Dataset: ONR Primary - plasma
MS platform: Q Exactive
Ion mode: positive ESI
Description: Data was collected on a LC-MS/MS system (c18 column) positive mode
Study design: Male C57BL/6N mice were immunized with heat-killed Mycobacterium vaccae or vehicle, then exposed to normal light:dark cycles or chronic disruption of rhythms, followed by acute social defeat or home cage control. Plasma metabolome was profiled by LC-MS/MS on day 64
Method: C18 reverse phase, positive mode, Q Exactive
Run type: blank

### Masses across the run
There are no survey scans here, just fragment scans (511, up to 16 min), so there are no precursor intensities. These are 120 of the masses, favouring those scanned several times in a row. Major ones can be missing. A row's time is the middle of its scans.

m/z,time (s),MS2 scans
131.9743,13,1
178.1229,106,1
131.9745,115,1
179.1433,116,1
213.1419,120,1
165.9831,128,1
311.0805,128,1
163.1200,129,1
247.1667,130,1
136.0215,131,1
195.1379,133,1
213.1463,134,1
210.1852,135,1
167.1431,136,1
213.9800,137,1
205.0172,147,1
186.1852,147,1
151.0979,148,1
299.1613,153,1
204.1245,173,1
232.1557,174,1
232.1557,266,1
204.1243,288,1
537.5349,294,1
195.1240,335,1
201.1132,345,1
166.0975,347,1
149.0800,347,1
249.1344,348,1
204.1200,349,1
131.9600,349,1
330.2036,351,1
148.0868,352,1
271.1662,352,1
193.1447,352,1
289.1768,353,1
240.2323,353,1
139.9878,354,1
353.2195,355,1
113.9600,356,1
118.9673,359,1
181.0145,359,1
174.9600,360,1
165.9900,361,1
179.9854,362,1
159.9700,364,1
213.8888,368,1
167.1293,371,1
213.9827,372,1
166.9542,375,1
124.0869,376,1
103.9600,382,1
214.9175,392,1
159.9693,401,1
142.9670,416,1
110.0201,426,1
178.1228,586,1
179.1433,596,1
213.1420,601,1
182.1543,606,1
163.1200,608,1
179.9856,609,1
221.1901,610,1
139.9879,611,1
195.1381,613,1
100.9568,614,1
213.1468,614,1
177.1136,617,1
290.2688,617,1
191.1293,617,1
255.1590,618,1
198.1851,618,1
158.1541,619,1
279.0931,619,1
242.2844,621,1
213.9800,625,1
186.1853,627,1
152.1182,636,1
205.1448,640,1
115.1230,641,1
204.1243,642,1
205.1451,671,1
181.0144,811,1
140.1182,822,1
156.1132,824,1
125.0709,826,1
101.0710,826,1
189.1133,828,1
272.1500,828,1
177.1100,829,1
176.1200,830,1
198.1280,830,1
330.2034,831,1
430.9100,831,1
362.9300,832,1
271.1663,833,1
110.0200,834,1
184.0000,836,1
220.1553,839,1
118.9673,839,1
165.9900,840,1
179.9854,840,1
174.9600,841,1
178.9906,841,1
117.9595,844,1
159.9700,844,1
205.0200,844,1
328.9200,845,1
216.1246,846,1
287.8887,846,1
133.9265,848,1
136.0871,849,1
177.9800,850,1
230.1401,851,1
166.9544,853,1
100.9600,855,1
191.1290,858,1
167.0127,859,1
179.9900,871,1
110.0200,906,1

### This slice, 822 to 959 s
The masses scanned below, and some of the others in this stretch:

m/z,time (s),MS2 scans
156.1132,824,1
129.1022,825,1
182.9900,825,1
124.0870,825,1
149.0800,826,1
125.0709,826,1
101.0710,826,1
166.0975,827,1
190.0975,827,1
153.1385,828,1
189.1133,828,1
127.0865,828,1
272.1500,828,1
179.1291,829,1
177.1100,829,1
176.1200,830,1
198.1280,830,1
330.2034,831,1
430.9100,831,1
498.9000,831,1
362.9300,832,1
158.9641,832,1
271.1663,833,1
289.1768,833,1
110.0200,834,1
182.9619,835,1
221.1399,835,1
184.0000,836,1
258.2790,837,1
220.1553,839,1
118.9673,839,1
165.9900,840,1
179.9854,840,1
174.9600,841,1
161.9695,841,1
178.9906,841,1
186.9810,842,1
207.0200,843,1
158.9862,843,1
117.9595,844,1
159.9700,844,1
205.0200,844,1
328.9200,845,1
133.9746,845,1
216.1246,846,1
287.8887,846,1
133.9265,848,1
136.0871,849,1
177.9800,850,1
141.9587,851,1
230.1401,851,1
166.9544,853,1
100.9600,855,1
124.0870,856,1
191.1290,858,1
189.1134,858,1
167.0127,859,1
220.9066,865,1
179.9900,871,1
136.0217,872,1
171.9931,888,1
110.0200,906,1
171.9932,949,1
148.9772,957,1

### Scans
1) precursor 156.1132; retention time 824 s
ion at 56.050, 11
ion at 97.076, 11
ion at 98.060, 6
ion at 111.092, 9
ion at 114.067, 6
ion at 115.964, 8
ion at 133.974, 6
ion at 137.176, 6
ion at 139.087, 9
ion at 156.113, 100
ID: C7H14N3O+; most likely C7H13N3O as [M+H]+. No structure assigned.
Peaks: m/z 56.050 C3H6N+ | m/z 97.076 C5H9N2+ (loss of C2H5NO) | m/z 98.060 C5H8NO+ (loss of C2H6N2) | m/z 111.092 C6H11N2+ (loss of CH3NO) | m/z 114.067 C4H8N3O+ (loss of C3H6) | m/z 139.087 C7H11N2O+ (loss of NH3) | m/z 156.113 C7H14N3O+ precursor
Possible structures for C7H13N3O [M+H]+ (probability): 9% N-(3,5,5-trimethyl-4H-pyridazin-6-yl)hydroxylamine, CC1=NN=C(NO)C(C)(C)C1 | 6% OC1CNC2=NCCCN2C1 (in silico) | 85% none of these

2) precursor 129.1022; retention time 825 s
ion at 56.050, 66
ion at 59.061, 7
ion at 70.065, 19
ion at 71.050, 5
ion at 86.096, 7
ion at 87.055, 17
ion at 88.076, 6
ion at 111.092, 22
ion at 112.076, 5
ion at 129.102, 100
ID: Ion formula C6H13N2O+; adduct and structure open.
Peaks: m/z 56.050 C3H6N+ (loss of C3H7NO) | m/z 59.061 C2H7N2+ (loss of C4H6O) | m/z 70.065 C4H8N+ (loss of C2H5NO) | m/z 71.050 C4H7O+ (loss of C2H6N2) | m/z 86.096 C5H12N+ (loss of HNCO) | m/z 87.055 C3H7N2O+ (loss of C3H6) | m/z 88.076 C4H10NO+ (loss of C2H3N) | m/z 111.092 C6H11N2+ (loss of H2O) | m/z 112.076 C6H10NO+ (loss of NH3) | m/z 129.102 C6H13N2O+ precursor

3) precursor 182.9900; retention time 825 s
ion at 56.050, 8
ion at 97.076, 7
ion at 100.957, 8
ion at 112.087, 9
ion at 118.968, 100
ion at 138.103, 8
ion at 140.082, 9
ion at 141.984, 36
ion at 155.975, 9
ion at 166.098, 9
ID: Formula: undetermined. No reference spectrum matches.

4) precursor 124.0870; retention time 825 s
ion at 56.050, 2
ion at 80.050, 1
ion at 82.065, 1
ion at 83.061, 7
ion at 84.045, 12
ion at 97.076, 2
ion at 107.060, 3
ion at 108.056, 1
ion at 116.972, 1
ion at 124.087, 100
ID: Ion formula C6H10N3+; adduct and structure open.
Peaks: m/z 56.050 C3H6N+ (loss of C3H4N2) | m/z 80.050 C5H6N+ (loss of CH4N2) | m/z 82.065 C5H8N+ (loss of CH2N2) | m/z 83.061 C4H7N2+ (loss of C2H3N) | m/z 97.076 C5H9N2+ (loss of HCN) | m/z 107.060 C6H7N2+ (loss of NH3) | m/z 108.056 C5H6N3+ (loss of CH4) | m/z 124.087 C6H10N3+ precursor

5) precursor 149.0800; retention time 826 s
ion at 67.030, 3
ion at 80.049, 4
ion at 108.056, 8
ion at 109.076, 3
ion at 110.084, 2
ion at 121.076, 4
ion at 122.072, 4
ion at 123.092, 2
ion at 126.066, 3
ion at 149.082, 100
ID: Formula: undetermined. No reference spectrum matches.

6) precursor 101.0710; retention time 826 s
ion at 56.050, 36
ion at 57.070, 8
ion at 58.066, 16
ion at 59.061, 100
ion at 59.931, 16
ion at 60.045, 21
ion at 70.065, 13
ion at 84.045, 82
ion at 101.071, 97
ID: C4H9N2O+; most likely C4H8N2O as [M+H]+. No structure assigned.
Peaks: m/z 56.050 C3H6N+ (loss of CH3NO) | m/z 58.066 C3H8N+ (loss of HNCO) | m/z 59.061 C2H7N2+ (loss of C2H2O) | m/z 60.045 C2H6NO+ (loss of C2H3N) | m/z 84.045 C4H6NO+ (loss of NH3) | m/z 101.071 C4H9N2O+ precursor

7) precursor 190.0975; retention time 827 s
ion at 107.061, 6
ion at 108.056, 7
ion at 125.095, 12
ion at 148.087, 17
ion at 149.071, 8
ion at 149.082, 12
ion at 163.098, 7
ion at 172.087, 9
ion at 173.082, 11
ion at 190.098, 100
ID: Ion formula C10H12N3O+; adduct and structure open.
Peaks: m/z 107.061 C6H7N2+ (loss of C4H5NO) | m/z 108.056 C5H6N3+ (loss of C5H6O) | m/z 148.087 C8H10N3+ (loss of C2H2O) | m/z 149.071 C8H9N2O+ (loss of C2H3N) | m/z 172.087 C10H10N3+ (loss of H2O) | m/z 190.098 C10H12N3O+ precursor

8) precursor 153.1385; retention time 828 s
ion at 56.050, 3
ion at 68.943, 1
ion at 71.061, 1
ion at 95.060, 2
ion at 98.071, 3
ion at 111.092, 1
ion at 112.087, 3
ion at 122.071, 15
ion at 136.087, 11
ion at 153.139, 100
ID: Tentative composition C9H17N2+. This spectrum alone may not be enough to confirm it.

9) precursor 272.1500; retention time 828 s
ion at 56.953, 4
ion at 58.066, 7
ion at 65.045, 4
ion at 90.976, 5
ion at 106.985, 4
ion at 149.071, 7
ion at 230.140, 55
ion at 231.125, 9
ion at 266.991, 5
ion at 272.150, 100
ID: Tentative composition C14H18N5O+. Another ion of the same compound would help confirm this.
Peaks: m/z 58.066 C3H8N+ | m/z 149.071 C8H9N2O+ | m/z 230.140 C12H16N5+ (loss of C2H2O) | m/z 231.125 C12H15N4O+ (loss of C2H3N) | m/z 272.150 C14H18N5O+ precursor

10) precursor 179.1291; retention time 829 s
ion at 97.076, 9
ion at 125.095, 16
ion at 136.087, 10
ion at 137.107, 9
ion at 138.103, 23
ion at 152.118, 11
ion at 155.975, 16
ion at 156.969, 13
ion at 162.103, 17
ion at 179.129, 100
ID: Tentative composition C9H15N4+.
Peaks: m/z 97.076 C5H9N2+ (loss of C4H6N2) | m/z 136.087 C7H10N3+ (loss of C2H5N) | m/z 137.107 C8H13N2+ (loss of CH2N2) | m/z 138.103 C7H12N3+ (loss of C2H3N) | m/z 152.118 C8H14N3+ (loss of HCN) | m/z 162.103 C9H12N3+ (loss of NH3) | m/z 179.129 C9H15N4+ precursor

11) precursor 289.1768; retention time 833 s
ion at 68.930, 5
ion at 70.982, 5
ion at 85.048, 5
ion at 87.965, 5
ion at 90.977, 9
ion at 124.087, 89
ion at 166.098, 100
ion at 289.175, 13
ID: C14H21N6O+; most likely C14H20N6O as [M+H]+. No structure assigned.
Peaks: m/z 124.087 C6H10N3+ | m/z 166.098 C8H12N3O+ | m/z 289.175 C14H21N6O+ precursor

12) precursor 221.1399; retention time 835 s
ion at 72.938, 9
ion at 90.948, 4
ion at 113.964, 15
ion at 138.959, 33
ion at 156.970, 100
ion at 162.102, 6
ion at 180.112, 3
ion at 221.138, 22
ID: Reads as inorganic or metal-containing ion.

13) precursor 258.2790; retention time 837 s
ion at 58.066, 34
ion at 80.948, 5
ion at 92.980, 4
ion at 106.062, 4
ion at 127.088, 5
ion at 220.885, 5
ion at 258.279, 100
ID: Tentative composition C16H36NO+.
Peaks: m/z 58.066 C3H8N+ | m/z 258.279 C16H36NO+ precursor

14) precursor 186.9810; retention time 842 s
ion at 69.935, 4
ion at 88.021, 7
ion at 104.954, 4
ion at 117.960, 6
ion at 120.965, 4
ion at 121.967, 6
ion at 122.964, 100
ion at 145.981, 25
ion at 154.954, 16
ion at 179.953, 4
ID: Reads as inorganic or metal-containing ion.

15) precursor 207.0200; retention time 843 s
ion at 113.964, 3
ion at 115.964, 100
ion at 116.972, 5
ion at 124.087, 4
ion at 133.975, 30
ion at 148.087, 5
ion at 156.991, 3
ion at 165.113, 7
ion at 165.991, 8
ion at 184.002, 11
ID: Formula: undetermined. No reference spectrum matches.

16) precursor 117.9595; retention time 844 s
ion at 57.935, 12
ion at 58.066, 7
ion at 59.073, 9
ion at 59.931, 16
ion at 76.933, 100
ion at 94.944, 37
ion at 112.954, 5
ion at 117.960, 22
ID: Reads as inorganic or metal-containing ion.

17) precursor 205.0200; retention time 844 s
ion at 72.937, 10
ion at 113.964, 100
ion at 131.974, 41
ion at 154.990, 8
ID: Reads as inorganic or metal-containing ion.

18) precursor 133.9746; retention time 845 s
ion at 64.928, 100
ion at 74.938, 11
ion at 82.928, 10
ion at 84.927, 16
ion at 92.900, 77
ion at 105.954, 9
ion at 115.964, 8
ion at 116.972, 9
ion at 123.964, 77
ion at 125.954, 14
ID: Reads as inorganic or metal-containing ion.

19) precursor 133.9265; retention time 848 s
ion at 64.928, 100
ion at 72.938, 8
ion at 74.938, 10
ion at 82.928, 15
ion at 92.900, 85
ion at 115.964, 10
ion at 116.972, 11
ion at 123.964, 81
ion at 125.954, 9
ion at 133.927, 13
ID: Reads as inorganic or metal-containing ion.

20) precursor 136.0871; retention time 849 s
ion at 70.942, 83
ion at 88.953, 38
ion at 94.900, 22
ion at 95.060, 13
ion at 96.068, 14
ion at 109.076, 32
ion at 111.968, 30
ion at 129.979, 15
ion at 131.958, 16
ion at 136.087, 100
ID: Tentative composition C7H10N3+. This spectrum alone may not be enough to confirm it.

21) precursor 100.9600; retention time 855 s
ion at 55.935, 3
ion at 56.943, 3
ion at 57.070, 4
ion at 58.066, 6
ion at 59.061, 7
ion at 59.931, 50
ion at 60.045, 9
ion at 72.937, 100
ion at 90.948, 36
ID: Reads as inorganic or metal-containing ion.

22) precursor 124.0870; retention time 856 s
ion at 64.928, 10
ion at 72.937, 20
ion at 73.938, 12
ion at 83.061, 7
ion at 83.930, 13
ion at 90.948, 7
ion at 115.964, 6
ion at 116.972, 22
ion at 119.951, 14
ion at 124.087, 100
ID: Ion formula C6H10N3+; adduct and structure open.

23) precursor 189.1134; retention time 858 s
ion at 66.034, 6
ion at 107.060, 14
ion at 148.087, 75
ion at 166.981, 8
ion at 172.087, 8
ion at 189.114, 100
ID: Ion formula C10H13N4+; adduct and structure open.
Peaks: m/z 66.034 C4H4N+ | m/z 107.060 C6H7N2+ (loss of C4H6N2) | m/z 148.087 C8H10N3+ (loss of C2H3N) | m/z 172.087 C10H10N3+ (loss of NH3) | m/z 189.114 C10H13N4+ precursor

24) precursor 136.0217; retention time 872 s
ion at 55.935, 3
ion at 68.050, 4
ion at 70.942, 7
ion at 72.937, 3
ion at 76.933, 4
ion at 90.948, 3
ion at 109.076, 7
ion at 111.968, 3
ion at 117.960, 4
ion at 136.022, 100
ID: Reads as inorganic or metal-containing ion.

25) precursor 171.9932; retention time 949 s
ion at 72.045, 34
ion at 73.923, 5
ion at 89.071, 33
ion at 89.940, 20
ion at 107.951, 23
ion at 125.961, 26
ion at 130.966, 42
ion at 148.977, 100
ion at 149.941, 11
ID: Reads as inorganic or metal-containing ion.

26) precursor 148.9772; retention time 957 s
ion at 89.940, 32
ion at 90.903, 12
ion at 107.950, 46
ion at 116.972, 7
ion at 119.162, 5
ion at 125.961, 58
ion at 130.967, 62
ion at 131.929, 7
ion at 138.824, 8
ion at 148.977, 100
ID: Reads as inorganic or metal-containing ion.

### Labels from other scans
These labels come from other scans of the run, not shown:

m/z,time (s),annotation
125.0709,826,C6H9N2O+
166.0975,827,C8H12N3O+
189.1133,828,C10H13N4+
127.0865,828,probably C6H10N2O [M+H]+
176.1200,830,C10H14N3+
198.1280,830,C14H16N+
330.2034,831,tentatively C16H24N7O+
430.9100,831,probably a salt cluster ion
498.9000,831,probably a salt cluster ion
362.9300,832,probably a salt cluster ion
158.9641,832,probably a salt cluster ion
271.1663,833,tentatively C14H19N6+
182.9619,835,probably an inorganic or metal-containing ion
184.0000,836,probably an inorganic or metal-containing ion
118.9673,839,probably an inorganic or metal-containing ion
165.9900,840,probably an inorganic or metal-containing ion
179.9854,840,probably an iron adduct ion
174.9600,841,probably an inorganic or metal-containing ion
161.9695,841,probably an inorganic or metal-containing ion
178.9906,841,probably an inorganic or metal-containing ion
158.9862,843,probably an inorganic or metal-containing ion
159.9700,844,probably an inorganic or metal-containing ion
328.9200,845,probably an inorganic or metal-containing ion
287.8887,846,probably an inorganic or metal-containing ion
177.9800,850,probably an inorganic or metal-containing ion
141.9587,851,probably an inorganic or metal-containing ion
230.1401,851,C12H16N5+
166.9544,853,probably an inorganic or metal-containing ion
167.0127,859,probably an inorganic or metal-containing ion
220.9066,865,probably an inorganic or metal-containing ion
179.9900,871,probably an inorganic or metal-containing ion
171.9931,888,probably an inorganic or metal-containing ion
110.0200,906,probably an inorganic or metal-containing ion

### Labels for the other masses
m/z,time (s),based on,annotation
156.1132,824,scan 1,probably C7H13N3O [M+H]+
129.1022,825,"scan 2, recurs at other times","C6H13N2O+ (perhaps background, or a peak's tail)"
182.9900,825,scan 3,unassigned
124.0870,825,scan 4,C6H10N3+
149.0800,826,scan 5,unassigned
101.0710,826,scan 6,probably C4H8N2O [M+H]+
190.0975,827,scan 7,C10H12N3O+
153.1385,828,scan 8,tentatively C9H17N2+
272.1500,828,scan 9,tentatively C14H18N5O+
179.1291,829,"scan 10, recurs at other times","tentatively C9H15N4+ (perhaps background, or a peak's tail)"
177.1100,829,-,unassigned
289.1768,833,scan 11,probably C14H20N6O [M+H]+
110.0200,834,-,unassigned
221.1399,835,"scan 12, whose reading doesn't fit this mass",unassigned
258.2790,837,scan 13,tentatively C16H36NO+
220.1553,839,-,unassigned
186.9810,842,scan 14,probably an inorganic or metal-containing ion
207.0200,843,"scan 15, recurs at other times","unassigned (perhaps background, or a peak's tail)"
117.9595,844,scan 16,probably an inorganic or metal-containing ion
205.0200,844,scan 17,probably an inorganic or metal-containing ion
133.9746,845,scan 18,probably an inorganic or metal-containing ion
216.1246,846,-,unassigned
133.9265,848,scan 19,probably an inorganic or metal-containing ion
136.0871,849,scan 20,tentatively C7H10N3+
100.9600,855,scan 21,probably an inorganic or metal-containing ion
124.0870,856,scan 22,probably C6H10N3+
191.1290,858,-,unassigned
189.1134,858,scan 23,C10H13N4+
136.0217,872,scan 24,probably an inorganic or metal-containing ion
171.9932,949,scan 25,probably an inorganic or metal-containing ion
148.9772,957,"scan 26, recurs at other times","probably an inorganic or metal-containing ion (perhaps background, or a peak's tail)"